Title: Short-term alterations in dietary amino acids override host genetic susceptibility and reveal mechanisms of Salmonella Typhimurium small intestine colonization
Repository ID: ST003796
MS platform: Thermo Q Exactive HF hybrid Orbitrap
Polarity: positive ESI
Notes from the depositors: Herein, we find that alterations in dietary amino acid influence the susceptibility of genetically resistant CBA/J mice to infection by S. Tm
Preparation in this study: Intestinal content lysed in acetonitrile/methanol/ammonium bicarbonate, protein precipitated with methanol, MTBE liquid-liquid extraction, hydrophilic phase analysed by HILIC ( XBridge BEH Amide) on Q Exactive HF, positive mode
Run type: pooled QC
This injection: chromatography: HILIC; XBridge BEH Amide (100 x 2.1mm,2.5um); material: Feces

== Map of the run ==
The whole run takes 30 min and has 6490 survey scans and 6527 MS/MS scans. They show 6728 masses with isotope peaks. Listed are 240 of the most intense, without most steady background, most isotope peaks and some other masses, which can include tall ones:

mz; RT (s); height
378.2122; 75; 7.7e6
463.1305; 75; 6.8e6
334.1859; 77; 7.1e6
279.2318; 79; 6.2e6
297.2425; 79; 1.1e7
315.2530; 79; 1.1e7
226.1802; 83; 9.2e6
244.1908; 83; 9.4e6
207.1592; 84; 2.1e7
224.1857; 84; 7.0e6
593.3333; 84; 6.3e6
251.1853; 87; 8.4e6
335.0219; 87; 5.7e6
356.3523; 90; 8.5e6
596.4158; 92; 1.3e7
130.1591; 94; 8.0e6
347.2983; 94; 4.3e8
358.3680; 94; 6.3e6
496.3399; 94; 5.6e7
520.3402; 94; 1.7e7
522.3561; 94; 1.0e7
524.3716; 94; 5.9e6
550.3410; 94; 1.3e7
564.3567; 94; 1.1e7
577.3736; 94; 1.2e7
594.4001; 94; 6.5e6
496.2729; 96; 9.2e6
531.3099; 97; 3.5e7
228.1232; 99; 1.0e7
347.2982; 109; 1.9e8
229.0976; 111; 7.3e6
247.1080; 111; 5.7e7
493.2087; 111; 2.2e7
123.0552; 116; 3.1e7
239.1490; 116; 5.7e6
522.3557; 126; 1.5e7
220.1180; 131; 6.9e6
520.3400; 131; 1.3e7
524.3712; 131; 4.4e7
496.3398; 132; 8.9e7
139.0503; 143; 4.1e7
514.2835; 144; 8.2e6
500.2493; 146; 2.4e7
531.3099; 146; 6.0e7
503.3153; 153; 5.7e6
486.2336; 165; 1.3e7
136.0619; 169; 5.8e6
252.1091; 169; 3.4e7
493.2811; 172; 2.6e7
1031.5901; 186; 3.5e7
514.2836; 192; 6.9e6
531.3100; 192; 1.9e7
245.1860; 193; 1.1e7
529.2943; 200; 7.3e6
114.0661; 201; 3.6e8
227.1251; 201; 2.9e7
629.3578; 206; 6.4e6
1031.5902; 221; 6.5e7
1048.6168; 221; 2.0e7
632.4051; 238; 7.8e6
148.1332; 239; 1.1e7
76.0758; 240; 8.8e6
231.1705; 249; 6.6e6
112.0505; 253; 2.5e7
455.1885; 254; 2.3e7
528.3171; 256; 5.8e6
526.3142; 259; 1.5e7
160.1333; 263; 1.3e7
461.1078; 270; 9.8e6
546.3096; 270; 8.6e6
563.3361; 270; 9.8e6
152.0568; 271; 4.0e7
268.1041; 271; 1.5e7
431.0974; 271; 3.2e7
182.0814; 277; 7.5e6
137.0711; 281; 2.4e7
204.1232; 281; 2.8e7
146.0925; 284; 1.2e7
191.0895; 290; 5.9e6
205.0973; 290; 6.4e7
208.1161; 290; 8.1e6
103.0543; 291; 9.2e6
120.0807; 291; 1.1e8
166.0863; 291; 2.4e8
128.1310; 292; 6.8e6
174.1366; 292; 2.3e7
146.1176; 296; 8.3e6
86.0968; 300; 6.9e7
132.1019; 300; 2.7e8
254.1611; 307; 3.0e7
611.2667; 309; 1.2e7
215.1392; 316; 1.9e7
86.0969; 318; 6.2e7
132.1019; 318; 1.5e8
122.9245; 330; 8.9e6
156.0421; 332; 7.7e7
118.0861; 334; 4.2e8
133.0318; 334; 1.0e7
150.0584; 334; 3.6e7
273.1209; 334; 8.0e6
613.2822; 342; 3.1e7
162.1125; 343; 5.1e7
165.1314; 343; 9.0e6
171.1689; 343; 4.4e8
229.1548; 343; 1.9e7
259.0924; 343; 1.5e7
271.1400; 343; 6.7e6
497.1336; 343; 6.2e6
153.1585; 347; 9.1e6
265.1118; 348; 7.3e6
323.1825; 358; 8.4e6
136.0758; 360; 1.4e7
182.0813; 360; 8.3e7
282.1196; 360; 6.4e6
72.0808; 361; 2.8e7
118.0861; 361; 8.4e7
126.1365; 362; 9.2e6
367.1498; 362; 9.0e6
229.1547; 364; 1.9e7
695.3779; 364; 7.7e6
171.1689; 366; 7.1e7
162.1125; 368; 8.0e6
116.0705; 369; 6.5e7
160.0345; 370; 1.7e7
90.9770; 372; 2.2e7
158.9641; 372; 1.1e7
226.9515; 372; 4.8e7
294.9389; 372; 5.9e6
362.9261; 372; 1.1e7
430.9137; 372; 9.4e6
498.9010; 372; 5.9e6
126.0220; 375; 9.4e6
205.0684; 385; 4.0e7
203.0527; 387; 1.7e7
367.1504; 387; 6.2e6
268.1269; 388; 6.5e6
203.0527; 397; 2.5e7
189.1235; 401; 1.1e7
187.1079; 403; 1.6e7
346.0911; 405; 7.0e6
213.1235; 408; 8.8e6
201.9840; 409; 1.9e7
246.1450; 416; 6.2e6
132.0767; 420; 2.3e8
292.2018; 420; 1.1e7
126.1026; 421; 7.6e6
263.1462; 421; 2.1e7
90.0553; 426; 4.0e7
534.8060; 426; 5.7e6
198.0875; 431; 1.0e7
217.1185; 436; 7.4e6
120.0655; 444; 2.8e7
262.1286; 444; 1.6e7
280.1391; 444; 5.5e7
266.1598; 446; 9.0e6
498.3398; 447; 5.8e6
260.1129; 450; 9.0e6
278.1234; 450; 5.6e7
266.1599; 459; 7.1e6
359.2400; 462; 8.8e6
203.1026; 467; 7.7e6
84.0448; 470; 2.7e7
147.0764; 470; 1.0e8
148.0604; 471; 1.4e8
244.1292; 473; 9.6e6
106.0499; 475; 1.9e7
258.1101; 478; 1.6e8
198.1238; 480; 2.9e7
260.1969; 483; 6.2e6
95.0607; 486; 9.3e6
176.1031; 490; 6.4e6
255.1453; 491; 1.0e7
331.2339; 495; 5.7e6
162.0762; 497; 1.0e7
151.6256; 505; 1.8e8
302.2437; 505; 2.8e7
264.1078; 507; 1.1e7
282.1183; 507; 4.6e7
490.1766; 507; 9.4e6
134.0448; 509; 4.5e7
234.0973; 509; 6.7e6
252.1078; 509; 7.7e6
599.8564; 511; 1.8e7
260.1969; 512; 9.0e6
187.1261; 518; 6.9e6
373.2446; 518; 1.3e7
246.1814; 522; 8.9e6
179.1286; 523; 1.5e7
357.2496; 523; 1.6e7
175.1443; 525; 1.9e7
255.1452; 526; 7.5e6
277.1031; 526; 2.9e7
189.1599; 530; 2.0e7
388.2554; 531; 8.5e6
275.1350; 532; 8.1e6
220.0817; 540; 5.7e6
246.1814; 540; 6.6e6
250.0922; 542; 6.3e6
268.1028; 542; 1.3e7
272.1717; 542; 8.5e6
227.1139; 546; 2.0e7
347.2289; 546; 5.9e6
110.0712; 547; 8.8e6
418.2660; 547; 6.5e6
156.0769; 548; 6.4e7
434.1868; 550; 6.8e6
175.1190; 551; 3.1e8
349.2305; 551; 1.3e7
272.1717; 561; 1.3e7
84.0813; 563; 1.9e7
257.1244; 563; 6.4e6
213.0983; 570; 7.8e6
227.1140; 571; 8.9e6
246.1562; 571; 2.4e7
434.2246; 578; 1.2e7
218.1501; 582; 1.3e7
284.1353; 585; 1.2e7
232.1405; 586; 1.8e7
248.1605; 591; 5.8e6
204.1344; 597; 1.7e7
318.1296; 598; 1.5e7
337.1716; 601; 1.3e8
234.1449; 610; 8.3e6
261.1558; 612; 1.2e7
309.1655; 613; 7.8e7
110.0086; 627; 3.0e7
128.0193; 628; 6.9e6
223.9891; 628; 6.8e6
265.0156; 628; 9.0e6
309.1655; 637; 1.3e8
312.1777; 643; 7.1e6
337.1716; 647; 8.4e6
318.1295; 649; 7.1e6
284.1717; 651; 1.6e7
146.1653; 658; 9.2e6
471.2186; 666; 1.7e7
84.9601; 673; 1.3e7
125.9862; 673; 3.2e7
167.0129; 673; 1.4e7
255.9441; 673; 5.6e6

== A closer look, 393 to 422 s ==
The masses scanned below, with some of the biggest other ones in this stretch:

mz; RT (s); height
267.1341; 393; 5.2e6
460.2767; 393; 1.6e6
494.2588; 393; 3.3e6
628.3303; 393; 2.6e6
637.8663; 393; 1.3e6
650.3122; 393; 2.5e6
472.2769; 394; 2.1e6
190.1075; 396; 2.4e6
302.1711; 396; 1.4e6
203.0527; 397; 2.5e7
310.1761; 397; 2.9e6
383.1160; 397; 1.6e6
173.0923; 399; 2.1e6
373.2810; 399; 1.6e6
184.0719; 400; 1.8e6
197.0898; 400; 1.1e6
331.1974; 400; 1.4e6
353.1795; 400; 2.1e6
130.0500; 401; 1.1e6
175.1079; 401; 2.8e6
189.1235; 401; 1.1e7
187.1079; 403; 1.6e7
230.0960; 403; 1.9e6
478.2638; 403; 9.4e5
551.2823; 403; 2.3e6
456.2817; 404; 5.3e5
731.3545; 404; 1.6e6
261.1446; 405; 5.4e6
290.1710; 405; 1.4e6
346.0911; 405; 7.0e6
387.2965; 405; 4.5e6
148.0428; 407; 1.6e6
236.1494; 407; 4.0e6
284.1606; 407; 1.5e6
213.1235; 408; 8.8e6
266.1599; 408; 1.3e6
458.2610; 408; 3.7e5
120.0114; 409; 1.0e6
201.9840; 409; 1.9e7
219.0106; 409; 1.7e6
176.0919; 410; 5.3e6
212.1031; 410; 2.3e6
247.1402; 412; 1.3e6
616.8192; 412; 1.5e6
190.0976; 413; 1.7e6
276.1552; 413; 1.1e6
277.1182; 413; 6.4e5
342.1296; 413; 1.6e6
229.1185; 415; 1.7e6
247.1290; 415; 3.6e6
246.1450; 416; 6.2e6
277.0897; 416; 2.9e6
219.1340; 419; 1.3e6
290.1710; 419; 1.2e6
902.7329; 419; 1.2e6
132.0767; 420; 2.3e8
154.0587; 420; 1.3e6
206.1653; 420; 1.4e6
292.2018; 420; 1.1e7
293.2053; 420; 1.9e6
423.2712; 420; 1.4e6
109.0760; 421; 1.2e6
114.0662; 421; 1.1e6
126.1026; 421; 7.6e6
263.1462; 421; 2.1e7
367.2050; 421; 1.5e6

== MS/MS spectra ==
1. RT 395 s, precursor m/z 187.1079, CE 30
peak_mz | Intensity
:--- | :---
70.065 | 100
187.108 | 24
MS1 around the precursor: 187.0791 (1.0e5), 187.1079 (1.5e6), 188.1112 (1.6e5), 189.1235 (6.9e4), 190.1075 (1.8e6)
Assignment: Composition C8H15N2O3+; not identified further. May be an in-source fragment. (p = 0.92).
Peak assignments: 187.108 precursor | 70.065 C4H8N+

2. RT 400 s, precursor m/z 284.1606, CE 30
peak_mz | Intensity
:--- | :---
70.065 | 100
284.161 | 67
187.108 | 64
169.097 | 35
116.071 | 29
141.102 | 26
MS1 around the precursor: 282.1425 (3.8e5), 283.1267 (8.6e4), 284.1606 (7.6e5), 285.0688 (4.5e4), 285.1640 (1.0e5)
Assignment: Composition C13H22N3O4+; not identified further. (p = 1.00).
Peak assignments: 284.161 precursor | 187.108 C8H15N2O3+ | 169.097 C8H13N2O2+ | 141.102 C7H13N2O+ | 116.071 C5H10NO2+ | 70.065 C4H8N+

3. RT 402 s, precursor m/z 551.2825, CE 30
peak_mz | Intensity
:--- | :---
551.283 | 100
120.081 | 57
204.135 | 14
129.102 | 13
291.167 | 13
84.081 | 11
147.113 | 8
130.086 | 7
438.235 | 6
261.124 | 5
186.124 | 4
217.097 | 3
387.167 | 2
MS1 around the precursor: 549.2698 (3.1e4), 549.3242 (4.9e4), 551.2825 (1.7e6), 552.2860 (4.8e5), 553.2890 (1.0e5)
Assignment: C25H39N6O8+; most likely C25H38N6O8 as [M+H]+. No structure assigned. (p = 0.97). Class: Polypeptides.
Peak assignments: 551.283 precursor | 438.235 C20H32N5O6+ | 387.167 C19H23N4O5+ | 291.167 C11H23N4O5+ | 261.124 C14H17N2O3+ | 217.097 C12H13N2O2+ | 204.135 C8H18N3O3+ | 186.124 C8H16N3O2+ | 147.113 C6H15N2O2+ | 130.086 C6H12NO2+ | 129.102 C6H13N2O+ | 120.081 C8H10N+ | 84.081 C5H10N+
Structure candidates for C25H38N6O8 [M+H]+, most likely first: CC(=O)NC(C)C(=O)NC(Cc1ccccc1)C(=O)NC(CO)C(=O)NCC(=O)NC(CCCCN)C(=O)O (in silico) 21% | none of these 79%

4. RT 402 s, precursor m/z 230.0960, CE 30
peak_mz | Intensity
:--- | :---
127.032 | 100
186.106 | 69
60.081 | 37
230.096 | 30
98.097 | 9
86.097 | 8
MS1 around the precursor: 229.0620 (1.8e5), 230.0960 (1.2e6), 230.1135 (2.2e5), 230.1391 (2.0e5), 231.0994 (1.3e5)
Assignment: Level 2: Ergothioneine | C9H15N3O2S | [M+H]+ | C[N+](C)(C)C(Cc1c[nH]c(=S)[nH]1)C(=O)[O-].
Peak assignments: 230.096 precursor | 186.106 C8H16N3S+ | 127.032 C5H7N2S+ | 60.081 C3H10N+ protonated trimethylamine

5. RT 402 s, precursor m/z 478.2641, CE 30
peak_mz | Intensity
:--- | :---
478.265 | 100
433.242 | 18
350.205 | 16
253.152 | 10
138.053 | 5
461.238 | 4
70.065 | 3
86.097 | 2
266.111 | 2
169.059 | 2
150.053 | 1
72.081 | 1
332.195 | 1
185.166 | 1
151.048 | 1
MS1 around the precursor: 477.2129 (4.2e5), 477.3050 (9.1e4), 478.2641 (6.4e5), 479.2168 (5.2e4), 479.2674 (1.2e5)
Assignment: C21H37N5NaO6+; most likely C21H37N5O6 as [M+Na]+. No structure assigned. (p = 0.99).
Peak assignments: 478.265 precursor | 461.238 C21H34N4NaO6+ | 433.242 C20H34N4NaO5+ | 350.205 C16H29N3NaO4+ | 332.195 C16H27N3NaO3+ | 266.111 C10H17N3NaO4+ | 253.152 C11H22N2NaO3+ | 169.059 C5H10N2NaO3+ | 151.048 C5H8N2NaO2+ | 150.053 C6H9NNaO2+ | 138.053 C5H9NNaO2+ | 86.097 C5H12N+ | 72.081 C4H10N+ | 70.065 C4H8N+

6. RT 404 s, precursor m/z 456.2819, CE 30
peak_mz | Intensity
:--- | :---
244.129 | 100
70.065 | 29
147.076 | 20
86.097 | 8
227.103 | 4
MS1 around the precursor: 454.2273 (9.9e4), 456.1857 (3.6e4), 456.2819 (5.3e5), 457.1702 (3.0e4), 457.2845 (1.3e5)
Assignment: Composition C21H38N5O6+; not identified further. (p = 1.00).
Peak assignments: 244.129 C10H18N3O4+ | 227.103 C10H15N2O4+ | 147.076 C5H11N2O3+ | 86.097 C5H12N+ | 70.065 C4H8N+

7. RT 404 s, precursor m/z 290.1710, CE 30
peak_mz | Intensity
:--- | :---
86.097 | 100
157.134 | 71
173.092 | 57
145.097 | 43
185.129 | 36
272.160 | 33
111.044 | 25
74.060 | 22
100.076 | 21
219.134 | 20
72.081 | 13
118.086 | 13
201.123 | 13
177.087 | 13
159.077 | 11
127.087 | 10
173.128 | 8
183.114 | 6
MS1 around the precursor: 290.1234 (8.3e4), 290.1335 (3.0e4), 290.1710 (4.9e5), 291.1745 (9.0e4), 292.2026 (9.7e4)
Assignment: C12H24N3O5+; most likely C12H23N3O5 as [M+H]+. No structure assigned. (p = 1.00).
Peak assignments: 272.160 C12H22N3O4+ | 219.134 C9H19N2O4+ | 201.123 C9H17N2O3+ | 185.129 C9H17N2O2+ | 183.114 C9H15N2O2+ | 177.087 C6H13N2O4+ | 173.128 C8H17N2O2+ | 173.092 C7H13N2O3+ | 159.077 C6H11N2O3+ | 157.134 C8H17N2O+ | 145.097 C6H13N2O2+ | 127.087 C6H11N2O+ | 118.086 C5H12NO2+ | 111.044 C6H7O2+ | 100.076 C5H10NO+ | 86.097 C5H12N+ | 74.060 C3H8NO+ | 72.081 C4H10N+

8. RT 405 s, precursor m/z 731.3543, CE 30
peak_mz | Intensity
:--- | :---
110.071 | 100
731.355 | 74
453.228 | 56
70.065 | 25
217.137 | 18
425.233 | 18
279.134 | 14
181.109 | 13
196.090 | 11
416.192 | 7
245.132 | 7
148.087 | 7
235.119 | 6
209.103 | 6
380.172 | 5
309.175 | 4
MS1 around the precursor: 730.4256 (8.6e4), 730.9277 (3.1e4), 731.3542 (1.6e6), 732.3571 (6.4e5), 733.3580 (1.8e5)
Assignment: C34H51N8O8S+; most likely C34H50N8O8S as [M+H]+. No structure assigned. (p = 0.97). Class: Carboxylic acids and derivatives.
Peak assignments: 731.355 precursor | 309.175 C15H25N4OS+ | 235.119 C11H15N4O2+ | 217.137 C10H21N2OS+ | 209.103 C9H13N4O2+ | 196.090 C9H14N3S+ | 181.109 C8H13N4O+ | 148.087 C8H10N3+ | 110.071 C5H8N3+ | 70.065 C4H8N+

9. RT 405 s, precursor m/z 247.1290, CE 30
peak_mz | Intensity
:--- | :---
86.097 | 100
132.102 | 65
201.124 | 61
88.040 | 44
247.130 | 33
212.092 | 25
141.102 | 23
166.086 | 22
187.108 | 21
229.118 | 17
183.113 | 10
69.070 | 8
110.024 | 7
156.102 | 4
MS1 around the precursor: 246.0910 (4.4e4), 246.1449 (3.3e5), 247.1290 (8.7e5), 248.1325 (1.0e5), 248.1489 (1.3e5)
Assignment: [M+H]+, C10H18N2O5, CC(C)CC(NC(=O)C(N)CC(=O)O)C(=O)O, aspartylleucine [level 2] Stereochemistry is not determined.
Peak assignments: 247.130 precursor | 229.118 C10H17N2O4+ | 212.092 C10H14NO4+ | 201.124 C9H17N2O3+ | 187.108 C8H15N2O3+ | 183.113 C9H15N2O2+ | 166.086 C9H12NO2+ | 156.102 C8H14NO2+ | 141.102 C7H13N2O+ | 132.102 C6H14NO2+ | 110.024 C5H4NO2+ | 88.040 C3H6NO2+ | 86.097 C5H12N+ | 69.070 C5H9+

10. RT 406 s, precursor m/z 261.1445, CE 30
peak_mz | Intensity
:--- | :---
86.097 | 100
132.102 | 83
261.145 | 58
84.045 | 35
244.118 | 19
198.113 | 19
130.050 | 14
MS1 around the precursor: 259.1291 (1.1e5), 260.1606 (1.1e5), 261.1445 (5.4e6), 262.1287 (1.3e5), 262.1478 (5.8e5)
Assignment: C11H20N2O5, seen as [M+H]+. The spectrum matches gamma-Glutamylleucine, CC(C)CC(N=C(O)CCC(N)C(=O)O)C(=O)O (MSI level 2). A positional isomer or stereoisomer could give the same spectrum.
Peak assignments: 261.145 precursor | 244.118 C11H18NO5+ | 198.113 C10H16NO3+ | 132.102 C6H14NO2+ | 130.050 C5H8NO3+ | 86.097 C5H12N+ | 84.045 C4H6NO+

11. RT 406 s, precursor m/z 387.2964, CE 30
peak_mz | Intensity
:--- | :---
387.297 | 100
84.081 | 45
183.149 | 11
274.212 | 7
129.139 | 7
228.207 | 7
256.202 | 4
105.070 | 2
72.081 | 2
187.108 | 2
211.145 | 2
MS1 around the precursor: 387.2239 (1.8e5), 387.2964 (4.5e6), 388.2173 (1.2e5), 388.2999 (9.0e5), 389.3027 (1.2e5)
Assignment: C19H39N4O4+; most likely C19H38N4O4 as [M+H]+. No structure assigned. (p = 0.97).
Peak assignments: 387.297 precursor | 274.212 C13H28N3O3+ | 256.202 C13H26N3O2+ | 228.207 C12H26N3O+ | 211.145 C11H19N2O2+ | 187.108 C8H15N2O3+ | 183.149 C10H19N2O+ | 129.139 C7H17N2+ | 105.070 C8H9+ | 84.081 C5H10N+ | 72.081 C4H10N+

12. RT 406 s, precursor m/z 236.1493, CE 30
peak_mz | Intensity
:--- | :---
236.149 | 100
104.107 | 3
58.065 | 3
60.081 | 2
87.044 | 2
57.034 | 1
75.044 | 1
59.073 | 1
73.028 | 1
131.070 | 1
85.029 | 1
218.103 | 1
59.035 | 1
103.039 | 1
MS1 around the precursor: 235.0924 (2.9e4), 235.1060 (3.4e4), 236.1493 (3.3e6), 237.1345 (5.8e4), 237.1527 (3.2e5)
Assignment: Composition C10H22NO5+; not identified further. (p = 0.99). Class: Organonitrogen compounds.
Peak assignments: 236.149 precursor | 131.070 C6H11O3+ | 104.107 C5H14NO+ | 103.039 C4H7O3+ | 87.044 C4H7O2+ | 85.029 C4H5O2+ | 75.044 C3H7O2+ | 73.028 C3H5O2+ | 60.081 C3H10N+ | 58.065 C3H8N+ | 57.034 C3H5O+

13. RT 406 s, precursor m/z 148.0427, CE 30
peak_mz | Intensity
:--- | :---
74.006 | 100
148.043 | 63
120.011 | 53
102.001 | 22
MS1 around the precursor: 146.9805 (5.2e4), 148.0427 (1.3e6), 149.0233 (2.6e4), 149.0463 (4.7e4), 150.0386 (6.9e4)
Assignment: Composition C5H10NO2S+; not identified further. (p = 0.99). Class: Carboxylic acids and derivatives.
Peak assignments: 148.043 precursor | 120.011 C3H6NO2S+ | 102.001 C3H4NOS+ | 74.006 C2H4NS+

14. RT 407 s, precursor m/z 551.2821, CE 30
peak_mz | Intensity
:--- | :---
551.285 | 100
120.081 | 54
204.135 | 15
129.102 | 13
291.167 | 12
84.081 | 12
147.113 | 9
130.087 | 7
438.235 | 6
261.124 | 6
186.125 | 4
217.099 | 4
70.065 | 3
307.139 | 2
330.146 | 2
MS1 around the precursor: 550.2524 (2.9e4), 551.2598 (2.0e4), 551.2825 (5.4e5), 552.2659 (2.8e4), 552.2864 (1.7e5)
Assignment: C25H39N6O8+; most likely C25H38N6O8 as [M+H]+. No structure assigned. (p = 0.97).
Peak assignments: 551.285 precursor | 438.235 C20H32N5O6+ | 307.139 C13H23O8+ | 291.167 C11H23N4O5+ | 261.124 C14H17N2O3+ | 204.135 C8H18N3O3+ | 147.113 C6H15N2O2+ | 130.087 C6H12NO2+ | 129.102 C6H13N2O+ | 120.081 C8H10N+ | 84.081 C5H10N+ | 70.065 C4H8N+
Structure candidates for C25H38N6O8 [M+H]+, most likely first: CC(=O)NC(C)C(=O)NC(Cc1ccccc1)C(=O)NC(CO)C(=O)NCC(=O)NC(CCCCN)C(=O)O (in silico) 21% | none of these 79%

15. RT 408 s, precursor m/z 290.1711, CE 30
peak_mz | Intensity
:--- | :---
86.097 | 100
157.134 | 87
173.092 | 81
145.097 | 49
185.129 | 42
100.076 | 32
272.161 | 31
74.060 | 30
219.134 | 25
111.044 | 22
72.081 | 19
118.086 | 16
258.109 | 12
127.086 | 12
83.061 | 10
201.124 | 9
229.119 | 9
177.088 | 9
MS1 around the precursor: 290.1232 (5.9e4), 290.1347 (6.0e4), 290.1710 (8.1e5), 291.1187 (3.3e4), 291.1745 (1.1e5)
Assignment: C12H24N3O5+; most likely C12H23N3O5 as [M+H]+. No structure assigned. (p = 1.00). Class: Polypeptides.
Peak assignments: 272.161 C12H22N3O4+ | 229.119 C10H17N2O4+ | 219.134 C9H19N2O4+ | 201.124 C9H17N2O3+ | 185.129 C9H17N2O2+ | 177.088 C6H13N2O4+ | 173.092 C7H13N2O3+ | 157.134 C8H17N2O+ | 145.097 C6H13N2O2+ | 127.086 C6H11N2O+ | 118.086 C5H12NO2+ | 111.044 C6H7O2+ | 100.076 C5H10NO+ | 86.097 C5H12N+ | 83.061 C4H7N2+ | 74.060 C3H8NO+ | 72.081 C4H10N+

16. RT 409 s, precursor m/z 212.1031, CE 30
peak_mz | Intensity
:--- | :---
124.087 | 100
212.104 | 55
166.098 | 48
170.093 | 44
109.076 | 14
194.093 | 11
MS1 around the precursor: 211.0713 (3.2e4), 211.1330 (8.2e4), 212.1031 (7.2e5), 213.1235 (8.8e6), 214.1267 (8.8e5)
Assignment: Formula C9H13N3O3, ion [M+H]+. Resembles N-Acetyl-3-methylhistidine (N(C(C)=O)C(Cc1cncn1C)C(=O)O) but not peak for peak; possibly an isomer.
Peak assignments: 212.104 precursor | 194.093 C9H12N3O2+ | 170.093 C7H12N3O2+ | 166.098 C8H12N3O+ | 124.087 C6H10N3+ | 109.076 C6H9N2+

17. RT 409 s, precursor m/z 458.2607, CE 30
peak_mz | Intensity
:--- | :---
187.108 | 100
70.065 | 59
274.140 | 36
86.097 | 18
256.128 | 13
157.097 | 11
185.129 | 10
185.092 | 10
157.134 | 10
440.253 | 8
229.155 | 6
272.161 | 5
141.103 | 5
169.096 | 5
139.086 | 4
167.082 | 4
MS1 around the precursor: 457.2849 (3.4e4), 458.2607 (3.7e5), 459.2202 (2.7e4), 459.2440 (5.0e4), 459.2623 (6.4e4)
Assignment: Tentatively CC(C)CC(NC(=O)C(C)NC(=O)C1CCCN1C(=O)C(N)CO)C(=O)NC(C)C(=O)O or a related isomer (C20H35N5O7, [M+H]+). (p = 0.52). Class: Polypeptides.
Peak assignments: 274.140 C11H20N3O5+ | 272.161 C12H22N3O4+ | 229.155 C11H21N2O3+ | 187.108 C8H15N2O3+ | 185.129 C9H17N2O2+ | 185.092 C8H13N2O3+ | 167.082 C8H11N2O2+ | 157.134 C8H17N2O+ | 157.097 C7H13N2O2+ | 141.103 C7H13N2O+ | 139.086 C7H11N2O+ | 86.097 C5H12N+ | 70.065 C4H8N+

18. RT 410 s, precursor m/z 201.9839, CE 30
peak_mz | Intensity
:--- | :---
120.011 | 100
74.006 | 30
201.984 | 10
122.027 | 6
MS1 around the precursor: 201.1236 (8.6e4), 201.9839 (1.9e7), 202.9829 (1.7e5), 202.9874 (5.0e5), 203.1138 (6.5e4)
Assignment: [M+H]+ of Cysteine-S-sulfate (C3H7NO5S2); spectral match. S(CC(N)C(=O)O)S(=O)(=O)O.
Peak assignments: 201.984 precursor | 122.027 C3H8NO2S+ | 120.011 C3H6NO2S+ | 74.006 C2H4NS+

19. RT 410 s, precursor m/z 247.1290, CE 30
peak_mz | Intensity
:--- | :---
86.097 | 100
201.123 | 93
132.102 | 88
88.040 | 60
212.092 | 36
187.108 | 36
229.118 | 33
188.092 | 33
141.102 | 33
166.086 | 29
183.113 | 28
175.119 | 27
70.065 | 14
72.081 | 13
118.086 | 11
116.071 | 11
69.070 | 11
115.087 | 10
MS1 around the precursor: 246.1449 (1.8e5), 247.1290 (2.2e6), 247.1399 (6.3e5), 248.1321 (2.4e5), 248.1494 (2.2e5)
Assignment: Tentative: aspartylleucine (C10H18N2O5, [M+H]+), CC(C)CC(NC(=O)C(N)CC(=O)O)C(=O)O, or a close isomer.
Peak assignments: 229.118 C10H17N2O4+ | 212.092 C10H14NO4+ | 201.123 C9H17N2O3+ | 187.108 C8H15N2O3+ | 183.113 C9H15N2O2+ | 166.086 C9H12NO2+ | 141.102 C7H13N2O+ | 132.102 C6H14NO2+ | 116.071 C5H10NO2+ | 88.040 C3H6NO2+ | 86.097 C5H12N+ | 72.081 C4H10N+ | 70.065 C4H8N+ | 69.070 C5H9+

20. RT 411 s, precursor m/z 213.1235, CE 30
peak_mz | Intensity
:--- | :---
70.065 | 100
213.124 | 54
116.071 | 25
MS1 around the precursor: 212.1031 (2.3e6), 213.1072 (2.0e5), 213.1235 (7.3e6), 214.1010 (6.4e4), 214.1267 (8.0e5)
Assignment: Composition C10H17N2O3+; not identified further. (p = 0.95). Class: Carboxylic acids and derivatives.
Peak assignments: 213.124 precursor | 116.071 C5H10NO2+ | 70.065 C4H8N+
Structure candidates for C10H16N2O3 [M+H]+, most likely first: Pro-Pro, O=C(O)C1CCCN1C(=O)C1CCCN1 35% | none of these 65%

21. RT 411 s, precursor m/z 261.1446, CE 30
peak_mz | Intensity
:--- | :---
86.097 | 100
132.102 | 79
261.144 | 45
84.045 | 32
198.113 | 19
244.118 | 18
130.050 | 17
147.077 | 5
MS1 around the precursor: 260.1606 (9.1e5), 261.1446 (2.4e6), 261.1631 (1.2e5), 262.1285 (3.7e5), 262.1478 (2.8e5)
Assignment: Level 2: gamma-Glutamylleucine | C11H20N2O5 | [M+H]+ | OC(=O)C(N)CCC(O)=NC(CC(C)C)C(=O)O Isomers are not excluded.
Peak assignments: 261.144 precursor | 244.118 C11H18NO5+ | 198.113 C10H16NO3+ | 132.102 C6H14NO2+ | 130.050 C5H8NO3+ | 86.097 C5H12N+ | 84.045 C4H6NO+

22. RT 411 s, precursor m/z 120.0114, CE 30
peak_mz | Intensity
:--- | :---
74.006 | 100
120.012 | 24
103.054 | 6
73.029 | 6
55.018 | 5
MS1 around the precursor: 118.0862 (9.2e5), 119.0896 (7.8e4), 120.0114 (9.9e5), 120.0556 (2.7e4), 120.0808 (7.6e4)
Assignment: Appears at about the same time as scan 18, whose fragments include this mass, so it may be a piece formed before the scan. From this scan alone: Composition C3H6NO2S+; not identified further. (p = 1.00). Class: Carboxylic acids and derivatives. May be an in-source fragment.
Peak assignments: 120.012 precursor | 74.006 C2H4NS+ | 73.029 C3H5O2+ | 55.018 C3H3O+

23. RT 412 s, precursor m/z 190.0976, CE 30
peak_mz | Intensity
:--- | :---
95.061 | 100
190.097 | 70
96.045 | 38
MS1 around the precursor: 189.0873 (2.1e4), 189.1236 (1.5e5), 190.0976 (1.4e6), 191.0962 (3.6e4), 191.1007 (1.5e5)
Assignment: Composition C10H12N3O+; not identified further. (p = 0.99).
Peak assignments: 190.097 precursor | 96.045 C5H6NO+ | 95.061 C5H7N2+

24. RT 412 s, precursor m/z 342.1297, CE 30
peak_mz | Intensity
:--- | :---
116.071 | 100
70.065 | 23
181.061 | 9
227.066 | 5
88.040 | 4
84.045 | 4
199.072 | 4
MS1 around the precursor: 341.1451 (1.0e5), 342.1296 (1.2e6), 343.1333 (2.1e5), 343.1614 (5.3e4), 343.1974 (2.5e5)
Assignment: C14H20N3O7+; most likely C14H19N3O7 as [M+H]+. No structure assigned. (p = 0.91).
Peak assignments: 227.066 C9H11N2O5+ | 199.072 C8H11N2O4+ | 181.061 C8H9N2O3+ | 116.071 C5H10NO2+ | 88.040 C3H6NO2+ | 84.045 C4H6NO+ | 70.065 C4H8N+
Structure candidates, most likely first: O=C(O)CC(NC(=O)C1CCC(=O)N1)C(=O)N1CCCC1C(=O)O as [M+H]+ (in silico) 21% | Glu-Asp-Pro, NC(CCC(=O)O)C(=O)NC(CC(=O)O)C(=O)N1CCCC1C(=O)O as [M+H-H2O]+ 3% | none of these 76%

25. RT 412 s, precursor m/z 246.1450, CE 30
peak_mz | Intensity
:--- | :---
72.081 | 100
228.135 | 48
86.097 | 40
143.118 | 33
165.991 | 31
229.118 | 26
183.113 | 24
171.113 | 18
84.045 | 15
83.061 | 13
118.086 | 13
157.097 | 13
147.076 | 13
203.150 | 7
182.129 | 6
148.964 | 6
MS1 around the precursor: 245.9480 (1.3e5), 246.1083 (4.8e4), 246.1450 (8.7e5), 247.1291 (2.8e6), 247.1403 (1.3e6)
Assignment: Composition C10H20N3O4+; not identified further. Another ion of the same compound would help confirm this. (p = 0.97).
Peak assignments: 229.118 C10H17N2O4+ | 228.135 C10H18N3O3+ | 183.113 C9H15N2O2+ | 182.129 C9H16N3O+ | 171.113 C8H15N2O2+ | 157.097 C7H13N2O2+ | 147.076 C5H11N2O3+ | 143.118 C7H15N2O+ | 118.086 C5H12NO2+ | 86.097 C5H12N+ | 84.045 C4H6NO+ | 83.061 C4H7N2+ | 72.081 C4H10N+

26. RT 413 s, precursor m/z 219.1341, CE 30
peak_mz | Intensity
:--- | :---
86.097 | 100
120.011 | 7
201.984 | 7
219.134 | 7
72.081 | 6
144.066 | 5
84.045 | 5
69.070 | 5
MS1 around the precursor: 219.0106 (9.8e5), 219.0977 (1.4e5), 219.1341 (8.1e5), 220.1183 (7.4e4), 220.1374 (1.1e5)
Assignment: C9H19N2O4+; most likely C9H18N2O4 as [M+H]+. No structure assigned. (p = 0.97). Class: Carboxylic acids and derivatives.
Peak assignments: 219.134 precursor | 144.066 C6H10NO3+ | 86.097 C5H12N+ | 84.045 C4H6NO+ | 72.081 C4H10N+ | 69.070 C5H9+
Structure candidates for C9H18N2O4 [M+H]+, most likely first: isoleucylserine, CCC(C)C(N)C(=O)NC(CO)C(=O)O 19% | none of these 81%

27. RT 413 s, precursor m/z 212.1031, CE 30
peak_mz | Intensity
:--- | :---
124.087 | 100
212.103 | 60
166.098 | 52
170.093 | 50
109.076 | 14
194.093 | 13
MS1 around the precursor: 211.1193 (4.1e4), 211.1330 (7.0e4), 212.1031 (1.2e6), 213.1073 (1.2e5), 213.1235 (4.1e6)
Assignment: Tentative: N-Acetyl-3-methylhistidine (C9H13N3O3, [M+H]+), CC(=O)NC(Cc1cncn1C)C(=O)O, or a close isomer.
Peak assignments: 212.103 precursor | 194.093 C9H12N3O2+ | 170.093 C7H12N3O2+ | 166.098 C8H12N3O+ | 124.087 C6H10N3+ | 109.076 C6H9N2+

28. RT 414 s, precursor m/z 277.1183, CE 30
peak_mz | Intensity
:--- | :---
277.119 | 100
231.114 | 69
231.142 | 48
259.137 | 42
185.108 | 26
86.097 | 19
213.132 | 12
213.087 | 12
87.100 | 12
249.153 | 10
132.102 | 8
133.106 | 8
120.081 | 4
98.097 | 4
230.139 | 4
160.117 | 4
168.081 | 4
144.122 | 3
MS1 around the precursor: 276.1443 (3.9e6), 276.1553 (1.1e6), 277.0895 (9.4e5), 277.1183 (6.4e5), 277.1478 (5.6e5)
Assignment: Ion formula probably C14H17N2O4+. The spectrum may be mixed.

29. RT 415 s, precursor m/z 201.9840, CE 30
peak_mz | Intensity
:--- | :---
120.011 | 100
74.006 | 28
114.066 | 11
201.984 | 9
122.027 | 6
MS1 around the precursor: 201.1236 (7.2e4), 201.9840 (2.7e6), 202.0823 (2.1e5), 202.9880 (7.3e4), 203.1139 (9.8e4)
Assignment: Cysteine-S-sulfate, C3H7NO5S2, [M+H]+, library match (level 2). SMILES NC(CSS(=O)(=O)O)C(=O)O.
Peak assignments: 201.984 precursor | 122.027 C3H8NO2S+ | 120.011 C3H6NO2S+ | 74.006 C2H4NS+

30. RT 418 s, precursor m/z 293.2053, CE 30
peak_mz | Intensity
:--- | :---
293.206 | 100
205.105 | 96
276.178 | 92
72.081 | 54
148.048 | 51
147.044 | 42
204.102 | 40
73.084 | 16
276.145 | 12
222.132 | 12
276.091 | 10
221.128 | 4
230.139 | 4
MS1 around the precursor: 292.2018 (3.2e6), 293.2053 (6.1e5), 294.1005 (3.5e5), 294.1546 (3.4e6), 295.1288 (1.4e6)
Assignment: Composition C16H26N3O2+; not identified further. The selected precursor is its M+1 isotope peak.

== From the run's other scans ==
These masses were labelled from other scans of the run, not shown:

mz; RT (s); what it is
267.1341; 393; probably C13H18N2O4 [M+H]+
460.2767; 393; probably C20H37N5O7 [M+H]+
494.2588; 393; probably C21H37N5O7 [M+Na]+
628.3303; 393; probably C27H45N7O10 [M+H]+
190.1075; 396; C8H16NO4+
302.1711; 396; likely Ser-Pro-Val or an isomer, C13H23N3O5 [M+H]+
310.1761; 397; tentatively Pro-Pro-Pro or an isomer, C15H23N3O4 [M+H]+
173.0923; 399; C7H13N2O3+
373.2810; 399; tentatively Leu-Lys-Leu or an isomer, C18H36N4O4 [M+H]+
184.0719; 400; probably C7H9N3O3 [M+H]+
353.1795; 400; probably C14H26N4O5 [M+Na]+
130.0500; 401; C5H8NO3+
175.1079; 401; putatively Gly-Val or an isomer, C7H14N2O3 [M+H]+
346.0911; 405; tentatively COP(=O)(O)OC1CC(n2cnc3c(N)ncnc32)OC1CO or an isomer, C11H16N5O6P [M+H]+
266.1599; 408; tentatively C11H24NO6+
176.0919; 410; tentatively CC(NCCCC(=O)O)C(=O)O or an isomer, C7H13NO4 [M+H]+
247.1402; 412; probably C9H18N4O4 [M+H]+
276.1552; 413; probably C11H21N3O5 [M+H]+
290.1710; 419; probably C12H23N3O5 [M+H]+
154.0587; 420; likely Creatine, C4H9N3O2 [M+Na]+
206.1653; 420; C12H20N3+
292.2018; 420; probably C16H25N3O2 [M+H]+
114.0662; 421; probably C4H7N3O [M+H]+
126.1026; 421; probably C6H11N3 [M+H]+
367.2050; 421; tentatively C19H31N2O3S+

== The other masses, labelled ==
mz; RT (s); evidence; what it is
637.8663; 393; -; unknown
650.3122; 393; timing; probably [M+Na]+ of the molecule that gives 628.3303 (C27H45N7O10)
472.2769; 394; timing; probably [M+H]+ of the molecule that gives 494.2588 (C21H37N5O7)
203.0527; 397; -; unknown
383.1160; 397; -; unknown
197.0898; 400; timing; probably [M+Na]+ of the molecule that gives 175.1079 (putatively Gly-Val or an isomer)
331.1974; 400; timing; probably [M+H]+ of the molecule that gives 353.1795 (C14H26N4O5)
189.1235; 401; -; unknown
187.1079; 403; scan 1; C8H15N2O3+
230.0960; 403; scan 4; putatively Ergothioneine, C9H15N3O2S [M+H]+
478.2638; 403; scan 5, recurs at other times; probably C21H37N5O6 [M+Na]+ (perhaps background, or a peak's tail)
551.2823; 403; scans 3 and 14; probably C25H38N6O8 [M+H]+
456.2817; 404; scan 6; C21H38N5O6+
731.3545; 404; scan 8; probably C34H50N8O8S [M+H]+
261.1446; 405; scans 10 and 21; putatively gamma-Glutamylleucine or an isomer, C11H20N2O5 [M+H]+
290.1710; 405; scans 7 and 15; probably C12H23N3O5 [M+H]+
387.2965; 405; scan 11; probably C19H38N4O4 [M+H]+
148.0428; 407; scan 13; C5H10NO2S+
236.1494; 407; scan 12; C10H22NO5+
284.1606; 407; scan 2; C13H22N3O4+
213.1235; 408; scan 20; C10H17N2O3+
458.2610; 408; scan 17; tentatively CC(C)CC(NC(=O)C(C)NC(=O)C1CCCN1C(=O)C(N)CO)C(=O)NC(C)C(=O)O or an isomer, C20H35N5O7 [M+H]+
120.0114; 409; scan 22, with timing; C3H6NO2S+, probably an in-source fragment of the molecule that gives 201.9840 (putatively Cysteine-S-sulfate)
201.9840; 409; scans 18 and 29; putatively Cysteine-S-sulfate, C3H7NO5S2 [M+H]+
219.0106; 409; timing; probably [M+NH4]+ of the molecule that gives 201.9840 (putatively Cysteine-S-sulfate)
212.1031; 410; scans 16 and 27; tentatively N-Acetyl-3-methylhistidine or an isomer, C9H13N3O3 [M+H]+
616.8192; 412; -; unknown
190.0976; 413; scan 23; C10H12N3O+
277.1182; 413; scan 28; tentatively C14H17N2O4+ (the spectrum may be mixed)
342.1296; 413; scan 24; probably C14H19N3O7 [M+H]+
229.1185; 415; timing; probably [M+H-H2O]+ of the molecule that gives 247.1290 (putatively aspartylleucine or an isomer)
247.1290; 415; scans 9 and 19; putatively aspartylleucine or an isomer, C10H18N2O5 [M+H]+
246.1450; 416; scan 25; probably C10H20N3O4+
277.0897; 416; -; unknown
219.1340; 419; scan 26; probably C9H18N2O4 [M+H]+
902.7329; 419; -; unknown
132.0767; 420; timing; probably [M+H]+ of the molecule that gives 154.0587 (likely Creatine)
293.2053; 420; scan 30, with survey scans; probably an isotope peak of 292.2018
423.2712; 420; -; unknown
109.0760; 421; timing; probably [M+H-NH3]+ of the molecule that gives 126.1026 (C6H11N3)
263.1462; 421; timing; probably [2M+H]+ of the molecule that gives 154.0587 (likely Creatine)

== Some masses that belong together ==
- At 393 s, 2 masses probably come from one molecule, C21H37N5O7: 494.2588 [M+Na]+ and 472.2769 [M+H]+.
- At 393 s, 2 masses probably come from one molecule, C27H45N7O10: 628.3303 [M+H]+ and 650.3122 [M+Na]+.
- At 400 s, 2 masses probably come from one molecule, C14H26N4O5: 353.1795 [M+Na]+ and 331.1974 [M+H]+.
- At 401 s, 2 masses probably come from one molecule, putatively Gly-Val or an isomer (C7H14N2O3): 175.1079 [M+H]+ and 197.0898 [M+Na]+.
- At 409 s, 3 masses probably come from one molecule, putatively Cysteine-S-sulfate (C3H7NO5S2): 201.9840 [M+H]+, 219.0106 [M+NH4]+ and 120.0114 fragment.
- At 415 s, 2 masses probably come from one molecule, putatively aspartylleucine or an isomer (C10H18N2O5): 247.1290 [M+H]+ and 229.1185 [M+H-H2O]+.
- At 420 s, 3 masses probably come from one molecule, likely Creatine (C4H9N3O2): 154.0587 [M+Na]+, 132.0767 [M+H]+ and 263.1462 [2M+H]+.
- At 421 s, 2 masses probably come from one molecule, C6H11N3: 126.1026 [M+H]+ and 109.0760 [M+H-NH3]+.